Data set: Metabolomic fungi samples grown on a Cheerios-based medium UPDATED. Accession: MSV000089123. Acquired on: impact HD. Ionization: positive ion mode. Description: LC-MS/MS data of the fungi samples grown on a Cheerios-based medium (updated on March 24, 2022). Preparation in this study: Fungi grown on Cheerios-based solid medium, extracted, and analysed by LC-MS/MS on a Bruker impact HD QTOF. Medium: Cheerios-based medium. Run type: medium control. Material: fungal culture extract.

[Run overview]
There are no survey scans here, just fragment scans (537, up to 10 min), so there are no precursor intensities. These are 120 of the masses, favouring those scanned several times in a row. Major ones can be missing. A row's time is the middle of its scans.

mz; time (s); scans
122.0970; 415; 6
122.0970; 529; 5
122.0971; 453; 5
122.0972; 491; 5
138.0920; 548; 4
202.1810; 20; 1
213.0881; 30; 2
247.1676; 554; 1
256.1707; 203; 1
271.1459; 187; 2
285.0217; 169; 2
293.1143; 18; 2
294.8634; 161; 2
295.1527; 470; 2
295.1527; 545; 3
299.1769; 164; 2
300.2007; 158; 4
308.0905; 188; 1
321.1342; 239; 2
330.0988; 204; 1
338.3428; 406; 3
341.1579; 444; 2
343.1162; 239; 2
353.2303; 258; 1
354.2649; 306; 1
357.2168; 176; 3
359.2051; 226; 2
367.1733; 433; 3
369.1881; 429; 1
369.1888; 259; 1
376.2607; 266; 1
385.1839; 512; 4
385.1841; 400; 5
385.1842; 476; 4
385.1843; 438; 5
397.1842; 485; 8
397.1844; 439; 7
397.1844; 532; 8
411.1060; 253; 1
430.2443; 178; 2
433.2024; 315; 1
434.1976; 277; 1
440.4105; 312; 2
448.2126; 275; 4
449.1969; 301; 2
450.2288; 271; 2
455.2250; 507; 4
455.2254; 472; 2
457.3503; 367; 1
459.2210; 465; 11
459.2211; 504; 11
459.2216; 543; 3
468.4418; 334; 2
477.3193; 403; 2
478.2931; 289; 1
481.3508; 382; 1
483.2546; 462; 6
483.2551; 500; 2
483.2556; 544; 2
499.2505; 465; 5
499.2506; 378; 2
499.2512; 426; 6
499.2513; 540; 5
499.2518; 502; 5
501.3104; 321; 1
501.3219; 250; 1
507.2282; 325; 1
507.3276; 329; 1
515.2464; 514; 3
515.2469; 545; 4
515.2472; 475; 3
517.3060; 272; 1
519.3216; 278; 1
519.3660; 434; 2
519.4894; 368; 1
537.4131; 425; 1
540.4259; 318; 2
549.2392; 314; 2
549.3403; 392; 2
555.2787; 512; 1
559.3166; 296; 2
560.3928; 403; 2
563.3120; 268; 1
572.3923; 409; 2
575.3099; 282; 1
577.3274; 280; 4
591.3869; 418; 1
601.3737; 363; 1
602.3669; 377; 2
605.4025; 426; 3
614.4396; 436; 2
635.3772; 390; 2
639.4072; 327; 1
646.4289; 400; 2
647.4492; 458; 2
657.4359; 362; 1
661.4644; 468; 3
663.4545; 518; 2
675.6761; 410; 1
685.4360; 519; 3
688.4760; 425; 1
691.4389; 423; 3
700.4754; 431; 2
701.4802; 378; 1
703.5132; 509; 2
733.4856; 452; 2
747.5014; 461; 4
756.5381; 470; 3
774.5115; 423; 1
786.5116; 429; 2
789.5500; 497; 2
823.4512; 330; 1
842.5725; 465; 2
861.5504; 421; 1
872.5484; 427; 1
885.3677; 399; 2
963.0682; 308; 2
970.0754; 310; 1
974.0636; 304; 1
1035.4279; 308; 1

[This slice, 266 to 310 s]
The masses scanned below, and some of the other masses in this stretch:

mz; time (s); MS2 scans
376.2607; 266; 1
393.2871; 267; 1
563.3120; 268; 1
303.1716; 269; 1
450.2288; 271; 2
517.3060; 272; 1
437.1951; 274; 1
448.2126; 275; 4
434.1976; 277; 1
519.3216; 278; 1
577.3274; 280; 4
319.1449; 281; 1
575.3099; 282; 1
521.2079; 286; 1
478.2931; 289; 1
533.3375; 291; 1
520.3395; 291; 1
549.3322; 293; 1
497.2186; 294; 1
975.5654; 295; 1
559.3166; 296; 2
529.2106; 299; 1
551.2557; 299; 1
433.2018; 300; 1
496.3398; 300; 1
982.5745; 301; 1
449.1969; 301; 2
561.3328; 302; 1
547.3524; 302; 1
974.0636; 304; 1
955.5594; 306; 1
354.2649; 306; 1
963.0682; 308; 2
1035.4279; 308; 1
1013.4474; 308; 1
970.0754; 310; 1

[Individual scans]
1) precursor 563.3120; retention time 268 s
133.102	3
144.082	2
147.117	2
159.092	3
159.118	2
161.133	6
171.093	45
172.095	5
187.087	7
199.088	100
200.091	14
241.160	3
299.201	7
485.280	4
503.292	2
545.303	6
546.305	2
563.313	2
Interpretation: [M+H]+, C33H42N2O6, CC(=O)OC1CC2C(C)(C)OC(=O)C=CC2(C)C2CCC3(C)OC4(CC3C12C)c1ccccc1N1C(=O)C(C)NC14, Teraspiridole A [level 2]. Class: Organoheterocyclic compounds > Naphthofurans.
Peak assignments:
- 563.313 = precursor
- 545.303 = C33H41N2O5+ loss of H2O
- 503.292 = C31H39N2O4+ loss of C2H4O2
- 485.280 = C31H37N2O3+ loss of C2H6O3
- 299.201 = C20H27O2+
- 241.160 = C17H21O+
- 199.088 = C12H11N2O+
- 187.087 = C11H11N2O+
- 171.093 = C11H11N2+
- 161.133 = C12H17+
- 159.118 = C12H15+
- 159.092 = C10H11N2+
- 147.117 = C11H15+
- 144.082 = C10H10N+
- 133.102 = C10H13+

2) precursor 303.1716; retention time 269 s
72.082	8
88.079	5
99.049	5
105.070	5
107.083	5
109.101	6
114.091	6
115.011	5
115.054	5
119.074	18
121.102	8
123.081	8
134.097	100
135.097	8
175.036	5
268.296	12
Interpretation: C17H23N2O3+; most likely C17H22N2O3 as [M+H]+. No structure assigned.
Peak assignments:
- 134.097 = C9H12N+
- 123.081 = C8H11O+
- 121.102 = C9H13+
- 119.074 = C8H9N+•
- 115.054 = C9H7+
- 114.091 = C6H12NO+
- 109.101 = C8H13+
- 105.070 = C8H9+
- 72.082 = C4H10N+

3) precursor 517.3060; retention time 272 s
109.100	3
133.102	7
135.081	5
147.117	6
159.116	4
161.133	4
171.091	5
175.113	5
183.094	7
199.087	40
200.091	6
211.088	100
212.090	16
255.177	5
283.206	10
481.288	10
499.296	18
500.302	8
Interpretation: C32H41N2O4+; most likely C32H40N2O4 as [M+H]+. No structure assigned.
Peak assignments:
- 499.296 = C32H39N2O3+ loss of H2O
- 481.288 = C32H37N2O2+ loss of 2 H2O
- 283.206 = C20H27O+
- 255.177 = C18H23O+
- 211.088 = C13H11N2O+
- 199.087 = C12H11N2O+
- 183.094 = C12H11N2+
- 175.113 = C12H15O+
- 161.133 = C12H17+
- 159.116 = C12H15+
- 147.117 = C11H15+
- 135.081 = C9H11O+
- 133.102 = C10H13+

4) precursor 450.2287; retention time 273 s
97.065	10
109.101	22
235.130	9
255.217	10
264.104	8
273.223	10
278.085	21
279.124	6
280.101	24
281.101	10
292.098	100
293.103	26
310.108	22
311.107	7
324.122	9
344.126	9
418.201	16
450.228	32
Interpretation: Composition C27H32NO5+; not identified further. Likely class: Quinolines and derivatives.
Possible structures (probability):
- COc1ccc(C2(O)c3c(ccc(C=CC(C)(O)CCC=C(C)C)c3O)NC(=O)C2OC)cc1 as [M+H-H2O]+, p=0.22
- Penigequinolone A, COc1ccc(C2(O)c3c(ccc(C=CC4(C)CCC(C)(C)CO4)c3O)NC(=O)C2OC)cc1 as [M+H-H2O]+, p=0.06
- Pesimquinolone D, C=C(C)C1CCC(C)=CC1c1ccc2c(c1O)C(O)(c1ccc(OC)cc1)C(OC)C(=O)N2 as [M+H]+, p=0.05
- Yaequinolone J1, COc1ccc(C2(O)c3c(ccc4c3OC(C)(CCC=C(C)C)C=C4)NC(=O)C2OC)cc1 as [M+H]+, p=0.05
- other, p=0.62
Peak assignments:
- 450.228 = precursor
- 418.201 = C26H28NO4+ loss of CH4O
- 310.108 = C18H16NO4+
- 292.098 = C18H14NO3+
- 279.124 = C15H19O5+
- 278.085 = C17H12NO3+
- 264.104 = C17H14NO2+
- 109.101 = C8H13+
- 97.065 = C6H9O+

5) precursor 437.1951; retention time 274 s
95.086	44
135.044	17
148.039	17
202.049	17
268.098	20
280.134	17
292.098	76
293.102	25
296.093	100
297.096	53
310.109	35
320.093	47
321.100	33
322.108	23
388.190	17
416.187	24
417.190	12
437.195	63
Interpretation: Ion formula probably C24H30NaO6+. A better scan would help confirm this. Much of the strong signal is not assigned to this ion.

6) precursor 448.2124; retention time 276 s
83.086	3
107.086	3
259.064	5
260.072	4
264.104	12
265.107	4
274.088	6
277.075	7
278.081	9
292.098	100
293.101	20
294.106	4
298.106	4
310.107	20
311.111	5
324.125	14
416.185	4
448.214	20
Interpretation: Tentatively Pesimquinolone H, C=C(C)C1CCC(C)(C=Cc2ccc3c(c2O)C(O)(c2ccc(OC)cc2)C(OC)C(=O)N3)O1 or a related isomer (C27H31NO6, [M+H-H2O]+). Likely class: Quinolines and derivatives.
Possible structures for C27H31NO6 [M+H-H2O]+ (probability):
- Pesimquinolone H, C=C(C)C1CCC(C)(C=Cc2ccc3c(c2O)C(O)(c2ccc(OC)cc2)C(OC)C(=O)N3)O1, p=0.08
- Aspoquinolone B, COc1ccc(C2(O)c3c(ccc(C=CC4(C)OC(C)(C)C5CC54)c3O)NC(=O)C2OC)cc1, p=0.07
- COc1ccc(C2(O)c3c(ccc(C=CC(C)=CCC4OC4(C)C)c3O)NC(=O)C2OC)cc1, p=0.05
- COc1ccc(C2(O)c3c(ccc(C=CC4(C)CCC(=O)C(C)C4)c3O)NC(=O)C2OC)cc1, p=0.03
- other, p=0.77
Peak assignments:
- 448.214 = precursor
- 324.125 = C19H18NO4+
- 310.107 = C18H16NO4+
- 292.098 = C18H14NO3+
- 278.081 = C17H12NO3+
- 274.088 = C18H12NO2+
- 264.104 = C17H14NO2+

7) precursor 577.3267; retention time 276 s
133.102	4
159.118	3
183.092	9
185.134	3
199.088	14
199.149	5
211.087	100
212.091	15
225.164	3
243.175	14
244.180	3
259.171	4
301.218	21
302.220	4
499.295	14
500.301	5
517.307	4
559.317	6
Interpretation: Teraspiridole D 130092, C34H44N2O6, [M+H]+, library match (level 2). SMILES CC(=O)OC1CC2C(C)(C)OC(=O)CCC2(C)C2CCC3(C)OC4(CC3C12C)c1ccccc1N1C(=O)C2(CC2)NC14. Class: Organoheterocyclic compounds > Naphthofurans.
Peak assignments:
- 559.317 = C34H43N2O5+ loss of H2O
- 517.307 = C32H41N2O4+ loss of C2H4O2
- 301.218 = C20H29O2+
- 259.171 = C17H23O2+
- 243.175 = C17H23O+
- 225.164 = C17H21+
- 211.087 = C13H11N2O+
- 199.149 = C15H19+
- 199.088 = C12H11N2O+
- 185.134 = C14H17+
- 183.092 = C12H11N2+
- 159.118 = C12H15+
- 133.102 = C10H13+

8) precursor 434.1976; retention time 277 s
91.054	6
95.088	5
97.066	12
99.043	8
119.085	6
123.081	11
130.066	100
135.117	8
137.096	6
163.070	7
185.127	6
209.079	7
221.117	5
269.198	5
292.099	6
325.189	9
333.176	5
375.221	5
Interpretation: Composition C26H28NO5+; not identified further. A better scan would help confirm this.
Peak assignments:
- 292.099 = C18H14NO3+
- 137.096 = C9H13O+
- 135.117 = C10H15+
- 130.066 = C9H8N+
- 123.081 = C8H11O+
- 119.085 = C9H11+
- 99.043 = C5H7O2+
- 97.066 = C6H9O+
- 91.054 = C7H7+

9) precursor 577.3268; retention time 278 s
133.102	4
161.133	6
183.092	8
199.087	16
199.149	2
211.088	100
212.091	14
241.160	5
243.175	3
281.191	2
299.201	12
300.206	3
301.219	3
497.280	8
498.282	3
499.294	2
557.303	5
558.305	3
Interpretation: Level 3: C34H44N2O6 | [M+H]+ | Teraspiridole D 130092 or isomer | CC(=O)OC1CC2C(C)(C)OC(=O)CCC2(C)C2CCC3(C)OC4(CC3C12C)c1ccccc1N1C(=O)C2(CC2)NC14. Compound class: Organoheterocyclic compounds / Naphthofurans.
Peak assignments:
- 301.219 = C20H29O2+
- 243.175 = C17H23O+
- 211.088 = C13H11N2O+
- 199.149 = C15H19+
- 199.087 = C12H11N2O+
- 183.092 = C12H11N2+
- 161.133 = C12H17+
- 133.102 = C10H13+

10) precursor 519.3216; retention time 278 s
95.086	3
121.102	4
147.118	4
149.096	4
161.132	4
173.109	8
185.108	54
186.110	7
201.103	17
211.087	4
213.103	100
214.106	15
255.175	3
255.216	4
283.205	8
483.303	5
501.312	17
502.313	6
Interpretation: Neutral losses: H2O to 501.312. Tentative formulas, best first: C30H44N2NaO4+, score 0.14; C24H47N4O6S+, score 0.08.

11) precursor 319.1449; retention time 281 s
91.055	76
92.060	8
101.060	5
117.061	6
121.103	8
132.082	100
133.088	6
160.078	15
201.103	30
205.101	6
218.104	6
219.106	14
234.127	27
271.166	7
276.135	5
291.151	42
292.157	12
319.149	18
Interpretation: C20H19N2O2+; most likely C20H18N2O2 as [M+H]+. No structure assigned.
Possible structures for C20H18N2O2 [M+H]+ (probability):
- 3,6-dibenzylidene-1,4-dimethylpiperazine-2,5-dione, Cn1c(=O)c(=Cc2ccccc2)n(C)c(=O)c1=Cc1ccccc1, p=0.48
- other, p=0.52
Peak assignments:
- 319.149 = precursor
- 291.151 = C19H19N2O+ loss of CO
- 219.106 = C16H13N+•
- 205.101 = C16H13+
- 201.103 = C12H13N2O+
- 132.082 = C9H10N+
- 121.103 = C9H13+
- 101.060 = C5H9O2+
- 91.055 = C7H7+

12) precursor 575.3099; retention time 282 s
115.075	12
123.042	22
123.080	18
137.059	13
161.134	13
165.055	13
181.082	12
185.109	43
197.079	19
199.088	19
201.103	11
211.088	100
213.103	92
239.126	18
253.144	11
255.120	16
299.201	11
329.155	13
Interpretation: Ion formula probably C34H43N2O6+. A better scan would help confirm this.
Possible structures for C34H42N2O6 [M+H]+ (probability):
- Teraspiridole B, CC(=O)OC1CC2C(C)(C)OC(=O)C=CC2(C)C2CCC3(C)OC4(CC3C12C)c1ccccc1N1C(=O)C2(CC2)NC14, p=0.27
- other, p=0.73
Peak assignments:
- 329.155 = C23H21O2+
- 299.201 = C20H27O2+
- 253.144 = C14H21O4+
- 239.126 = C8H19N2O6+
- 213.103 = C13H13N2O+
- 211.088 = C13H11N2O+
- 201.103 = C12H13N2O+
- 199.088 = C12H11N2O+
- 185.109 = C12H13N2+
- 181.082 = C5H13N2O5+
- 165.055 = C9H9O3+
- 161.134 = C12H17+
- 115.075 = C6H11O2+

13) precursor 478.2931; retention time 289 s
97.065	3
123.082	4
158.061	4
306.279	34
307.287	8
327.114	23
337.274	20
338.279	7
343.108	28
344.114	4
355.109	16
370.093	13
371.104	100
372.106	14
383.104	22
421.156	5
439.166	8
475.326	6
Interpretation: Ion formula probably C23H45NO7P+. A better scan would help confirm this. Much of the strong signal is not assigned to this ion.

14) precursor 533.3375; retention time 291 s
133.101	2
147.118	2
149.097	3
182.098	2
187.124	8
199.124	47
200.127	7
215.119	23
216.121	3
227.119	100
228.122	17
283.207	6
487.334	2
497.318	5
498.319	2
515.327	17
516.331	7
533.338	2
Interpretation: C33H45N2O4+; most likely C33H44N2O4 as [M+H]+. No structure assigned.
Peak assignments:
- 533.338 = precursor
- 515.327 = C33H43N2O3+ loss of H2O
- 497.318 = C33H41N2O2+ loss of 2 H2O
- 283.207 = C20H27O+
- 227.119 = C14H15N2O+
- 215.119 = C13H15N2O+
- 199.124 = C13H15N2+
- 187.124 = C12H15N2+

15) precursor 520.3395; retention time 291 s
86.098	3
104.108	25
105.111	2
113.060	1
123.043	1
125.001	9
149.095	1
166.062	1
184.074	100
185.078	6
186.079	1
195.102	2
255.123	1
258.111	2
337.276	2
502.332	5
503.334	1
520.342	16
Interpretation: Lipid: LPC 18:2 (C26H50NO7P, [M+H]+).
Peak assignments:
- 520.342 = precursor
- 502.332 = C26H49NO6P+ loss of H2O
- 184.074 = C5H15NO4P+
- 125.001 = C2H6O4P+
- 104.108 = C5H14NO+

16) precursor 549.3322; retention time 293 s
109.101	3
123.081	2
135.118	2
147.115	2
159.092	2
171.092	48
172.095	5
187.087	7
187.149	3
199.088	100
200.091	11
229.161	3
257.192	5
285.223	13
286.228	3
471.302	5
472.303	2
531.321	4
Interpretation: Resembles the [M+H]+ spectrum of Teraspiridole A (CC(=O)OC1CC2C(C)(C)OC(=O)C=CC2(C)C2CCC3(C)OC4(CC3C12C)c1ccccc1N1C(=O)C(C)NC14, m/z 563.3116); the precursor differs by +H2 -O. Ion C33H45N2O5+, neutral C33H44N2O5. The scaffold is a hypothesis.
Peak assignments:
- 531.321 = C33H43N2O4+ loss of H2O
- 471.302 = C31H39N2O2+ loss of C2H6O3
- 285.223 = C20H29O+
- 199.088 = C12H11N2O+
- 187.087 = C11H11N2O+
- 171.092 = C11H11N2+
- 159.092 = C10H11N2+
- 123.081 = C8H11O+

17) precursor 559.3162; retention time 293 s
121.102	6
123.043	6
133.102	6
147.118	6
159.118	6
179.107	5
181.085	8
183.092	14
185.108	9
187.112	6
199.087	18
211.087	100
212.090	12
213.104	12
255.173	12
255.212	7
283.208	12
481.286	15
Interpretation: Composition C34H43N2O5+; not identified further. Likely class: Naphthofurans.
Possible structures (probability):
- Teraspiridole D 130092, CC(=O)OC1CC2C(C)(C)OC(=O)CCC2(C)C2CCC3(C)OC4(CC3C12C)c1ccccc1N1C(=O)C2(CC2)NC14 as [M+H-H2O]+, p=0.21
- CC(=O)OC1CC2C(C)(C)C(=O)C=CC2(C)C2CCC3(C)OC4(CC3C12C)c1ccccc1N1C(=O)C2(CC2)NC14 as [M+H]+ (in silico), p=0.05
- other, p=0.74
Peak assignments:
- 481.286 = C32H37N2O2+ loss of C2H6O3
- 283.208 = C20H27O+
- 255.212 = C19H27+
- 255.173 = C13H23N2O3+
- 213.104 = C13H13N2O+
- 211.087 = C13H11N2O+
- 199.087 = C12H11N2O+
- 187.112 = C13H15O+
- 185.108 = C12H13N2+
- 183.092 = C12H11N2+
- 179.107 = C11H15O2+
- 159.118 = C12H15+
- 147.118 = C11H15+
- 133.102 = C10H13+
- 121.102 = C9H13+

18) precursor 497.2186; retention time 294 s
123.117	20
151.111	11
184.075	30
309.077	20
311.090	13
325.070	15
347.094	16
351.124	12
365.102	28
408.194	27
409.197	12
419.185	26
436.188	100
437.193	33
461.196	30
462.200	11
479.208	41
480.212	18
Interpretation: Ion formula probably C28H33O8+.
Possible structures for C28H32O8 [M+H]+ (probability):
- Azasperpyranone A, CCC(C)C=C(C)C=CC1=CC2=C(CO1)C(=O)C(C)(O)C1(O)Oc3c(O)c(O)c(C)c(CO)c3C=C21, p=0.27
- other, p=0.73
Peak assignments:
- 479.208 = C28H31O7+ loss of H2O
- 461.196 = C28H29O6+ loss of 2 H2O
- 436.188 = C26H28O6+•
- 419.185 = C26H27O5+ loss of C2H6O3
- 408.194 = C25H28O5+•
- 365.102 = C21H17O6+
- 351.124 = C21H19O5+
- 309.077 = C18H13O5+
- 151.111 = C10H15O+
- 123.117 = C9H15+

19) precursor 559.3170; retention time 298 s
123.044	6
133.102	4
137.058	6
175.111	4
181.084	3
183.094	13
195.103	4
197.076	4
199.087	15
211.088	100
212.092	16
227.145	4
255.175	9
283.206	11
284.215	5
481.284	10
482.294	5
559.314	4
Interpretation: Composition C34H43N2O5+; not identified further. Likely class: Naphthofurans.
Peak assignments:
- 559.314 = precursor
- 482.294 = C29H40NO5+ loss of C5H3N
- 283.206 = C20H27O+
- 255.175 = C18H23O+
- 211.088 = C13H11N2O+
- 199.087 = C12H11N2O+

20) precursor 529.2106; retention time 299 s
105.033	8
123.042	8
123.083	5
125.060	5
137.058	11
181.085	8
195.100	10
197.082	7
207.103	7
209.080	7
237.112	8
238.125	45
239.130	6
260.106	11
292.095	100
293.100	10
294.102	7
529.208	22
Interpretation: Best structure, with high confidence: Asperphenamate, O=C(NC(COC(=O)C(Cc1ccccc1)NC(=O)c1ccccc1)Cc1ccccc1)c1ccccc1 (C32H30N2O4, [M+Na]+). Likely class: Carboxylic acids and derivatives.
Possible structures for C32H30N2O4 [M+Na]+ (probability):
- Asperphenamate, O=C(NC(COC(=O)C(Cc1ccccc1)NC(=O)c1ccccc1)Cc1ccccc1)c1ccccc1, p=0.97
- other, p=0.03
Peak assignments:
- 529.208 = precursor
- 292.095 = C16H15NNaO3+
- 260.106 = C16H15NNaO+
- 238.125 = C16H16NO+ from *CC(Cc1ccccc1)NC(=O)c1ccccc1
- 207.103 = C12H15O3+
- 181.085 = C8H14NaO3+
- 125.060 = C7H9O2+
- 105.033 = C7H5O+ benzoyl

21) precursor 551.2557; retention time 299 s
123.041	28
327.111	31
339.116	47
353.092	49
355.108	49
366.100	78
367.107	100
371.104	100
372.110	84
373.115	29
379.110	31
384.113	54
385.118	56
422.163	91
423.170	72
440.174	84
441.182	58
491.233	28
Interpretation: C34H35N2O5+; most likely C34H34N2O5 as [M+H]+. No structure assigned.
Peak assignments:
- 491.233 = C32H31N2O3+ loss of C2H4O2
- 441.182 = C27H25N2O4+
- 440.174 = C27H24N2O4+•
- 423.170 = C27H23N2O3+
- 422.163 = C27H22N2O3+•
- 385.118 = C23H17N2O4+
- 384.113 = C23H16N2O4+•
- 379.110 = C24H15N2O3+
- 372.110 = C22H16N2O4+•
- 371.104 = C22H15N2O4+
- 367.107 = C23H15N2O3+
- 366.100 = C23H14N2O3+•
- 355.108 = C22H15N2O3+
- 353.092 = C22H13N2O3+
- 339.116 = C22H15N2O2+
- 327.111 = C18H17NO5+•

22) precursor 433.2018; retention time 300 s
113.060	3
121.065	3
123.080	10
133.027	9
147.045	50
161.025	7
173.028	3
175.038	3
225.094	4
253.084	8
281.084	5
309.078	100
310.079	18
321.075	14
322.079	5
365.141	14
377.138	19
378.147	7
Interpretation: C27H29O5+; most likely C27H28O5 as [M+H]+. No structure assigned. A better scan would help confirm this.
Possible structures for C27H28O5 [M+H]+ (probability):
- aspulvinone H, CC(C)=CCc1cc(C=C2OC(=O)C(c3ccc(O)c(CC=C(C)C)c3)=C2O)ccc1O, p=0.33
- other, p=0.67
Peak assignments:
- 377.138 = C23H21O5+ loss of C4H8
- 365.141 = C22H21O5+ loss of C5H8
- 321.075 = C19H13O5+
- 309.078 = C18H13O5+
- 281.084 = C17H13O4+
- 161.025 = C9H5O3+
- 147.045 = C9H7O2+
- 123.080 = C8H11O+

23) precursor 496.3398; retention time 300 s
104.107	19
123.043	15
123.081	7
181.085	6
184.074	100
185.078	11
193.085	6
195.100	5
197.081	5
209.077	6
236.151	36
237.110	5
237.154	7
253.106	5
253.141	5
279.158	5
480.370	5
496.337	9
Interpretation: LPC 16:0, C24H50NO7P, [M+H]+; lysophosphatidylcholine by its class-specific fragments. Branching and the place of the chain on the backbone are not determined.
Peak assignments:
- 496.337 = precursor
- 184.074 = C5H15NO4P+
- 123.081 = C8H11O+
- 104.107 = C5H14NO+

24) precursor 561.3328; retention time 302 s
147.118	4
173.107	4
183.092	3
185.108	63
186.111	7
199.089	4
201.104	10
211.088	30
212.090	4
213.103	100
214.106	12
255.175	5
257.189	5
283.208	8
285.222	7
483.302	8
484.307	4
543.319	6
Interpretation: Tentative formulas, best first: C32H46N2NaO5+, score 0.09.

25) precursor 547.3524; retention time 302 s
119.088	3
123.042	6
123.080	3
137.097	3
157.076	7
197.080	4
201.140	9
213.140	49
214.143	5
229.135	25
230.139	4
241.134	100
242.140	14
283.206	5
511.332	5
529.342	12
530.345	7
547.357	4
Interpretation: Neutral losses: H2O to 529.342. Fragments with one fitting formula: 157.076 C10H9N2+. Tentative formulas, best first: C32H48N2NaO4+, score 0.13; C29H47N4O6+, score 0.12.

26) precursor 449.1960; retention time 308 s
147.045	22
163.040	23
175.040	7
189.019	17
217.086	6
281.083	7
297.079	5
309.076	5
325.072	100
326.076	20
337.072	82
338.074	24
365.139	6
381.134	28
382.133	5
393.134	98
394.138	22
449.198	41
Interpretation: C27H29O6+; most likely C27H28O6 as [M+H]+. No structure assigned.
Possible structures for C27H28O6 [M+H]+ (probability):
- Aspulvinone O, CC(C)=CCc1cc(C=C2OC(=O)C(c3cc(CC=C(C)C)c(O)cc3O)=C2O)ccc1O, p=0.48
- other, p=0.52
Peak assignments:
- 449.198 = precursor
- 393.134 = C23H21O6+ loss of C4H8
- 381.134 = C22H21O6+ loss of C5H8
- 365.139 = C22H21O5+ loss of C5H8O
- 337.072 = C19H13O6+
- 325.072 = C18H13O6+
- 309.076 = C18H13O5+
- 297.079 = C17H13O5+
- 281.083 = C17H13O4+
- 217.086 = C13H13O3+
- 175.040 = C10H7O3+
- 163.040 = C9H7O3+
- 147.045 = C9H7O2+

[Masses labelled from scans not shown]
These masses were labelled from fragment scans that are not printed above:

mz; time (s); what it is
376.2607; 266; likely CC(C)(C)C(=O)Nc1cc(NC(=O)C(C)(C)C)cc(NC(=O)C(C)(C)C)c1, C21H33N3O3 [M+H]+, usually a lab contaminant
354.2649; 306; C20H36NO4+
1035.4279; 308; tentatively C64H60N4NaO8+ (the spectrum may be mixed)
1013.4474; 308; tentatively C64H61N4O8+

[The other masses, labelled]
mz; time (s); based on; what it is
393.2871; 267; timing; probably [M+NH4]+ of the molecule that gives 376.2607 (C21H33N3O3), usually a lab contaminant
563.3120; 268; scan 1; putatively Teraspiridole A, C33H42N2O6 [M+H]+
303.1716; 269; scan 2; probably C17H22N2O3 [M+H]+
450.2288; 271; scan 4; C27H32NO5+
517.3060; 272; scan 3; probably C32H40N2O4 [M+H]+
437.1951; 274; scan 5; tentatively C24H30NaO6+ (the spectrum may be mixed)
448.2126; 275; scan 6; tentatively Pesimquinolone H or an isomer, C27H31NO6 [M+H-H2O]+
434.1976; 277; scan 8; probably C26H28NO5+
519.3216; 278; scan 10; not assigned
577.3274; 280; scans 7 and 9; putatively Teraspiridole D 130092, C34H44N2O6 [M+H]+
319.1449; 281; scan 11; probably C20H18N2O2 [M+H]+
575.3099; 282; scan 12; tentatively C34H43N2O6+
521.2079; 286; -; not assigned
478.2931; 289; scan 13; tentatively C23H45NO7P+ (the spectrum may be mixed)
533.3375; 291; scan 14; probably C33H44N2O4 [M+H]+
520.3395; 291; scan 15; LPC 18:2, C26H50NO7P [M+H]+
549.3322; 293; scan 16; probably C33H44N2O5 [M+H]+
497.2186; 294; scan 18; tentatively C28H33O8+
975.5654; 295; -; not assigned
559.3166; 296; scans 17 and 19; C34H43N2O5+
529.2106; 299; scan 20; Asperphenamate, C32H30N2O4 [M+Na]+
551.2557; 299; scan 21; probably C34H34N2O5 [M+H]+
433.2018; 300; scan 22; probably C27H28O5 [M+H]+
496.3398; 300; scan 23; LPC 16:0, C24H50NO7P [M+H]+
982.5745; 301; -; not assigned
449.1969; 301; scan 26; probably C27H28O6 [M+H]+
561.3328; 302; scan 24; not assigned
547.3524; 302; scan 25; not assigned
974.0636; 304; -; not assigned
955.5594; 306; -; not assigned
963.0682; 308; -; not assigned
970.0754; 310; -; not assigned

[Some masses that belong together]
- At 266 s, 2 masses probably come from one molecule, likely CC(C)(C)C(=O)Nc1cc(NC(=O)C(C)(C)C)cc(NC(=O)C(C)(C)C)c1 (C21H33N3O3), usually a lab contaminant: 376.2607 [M+H]+ and 393.2871 [M+NH4]+.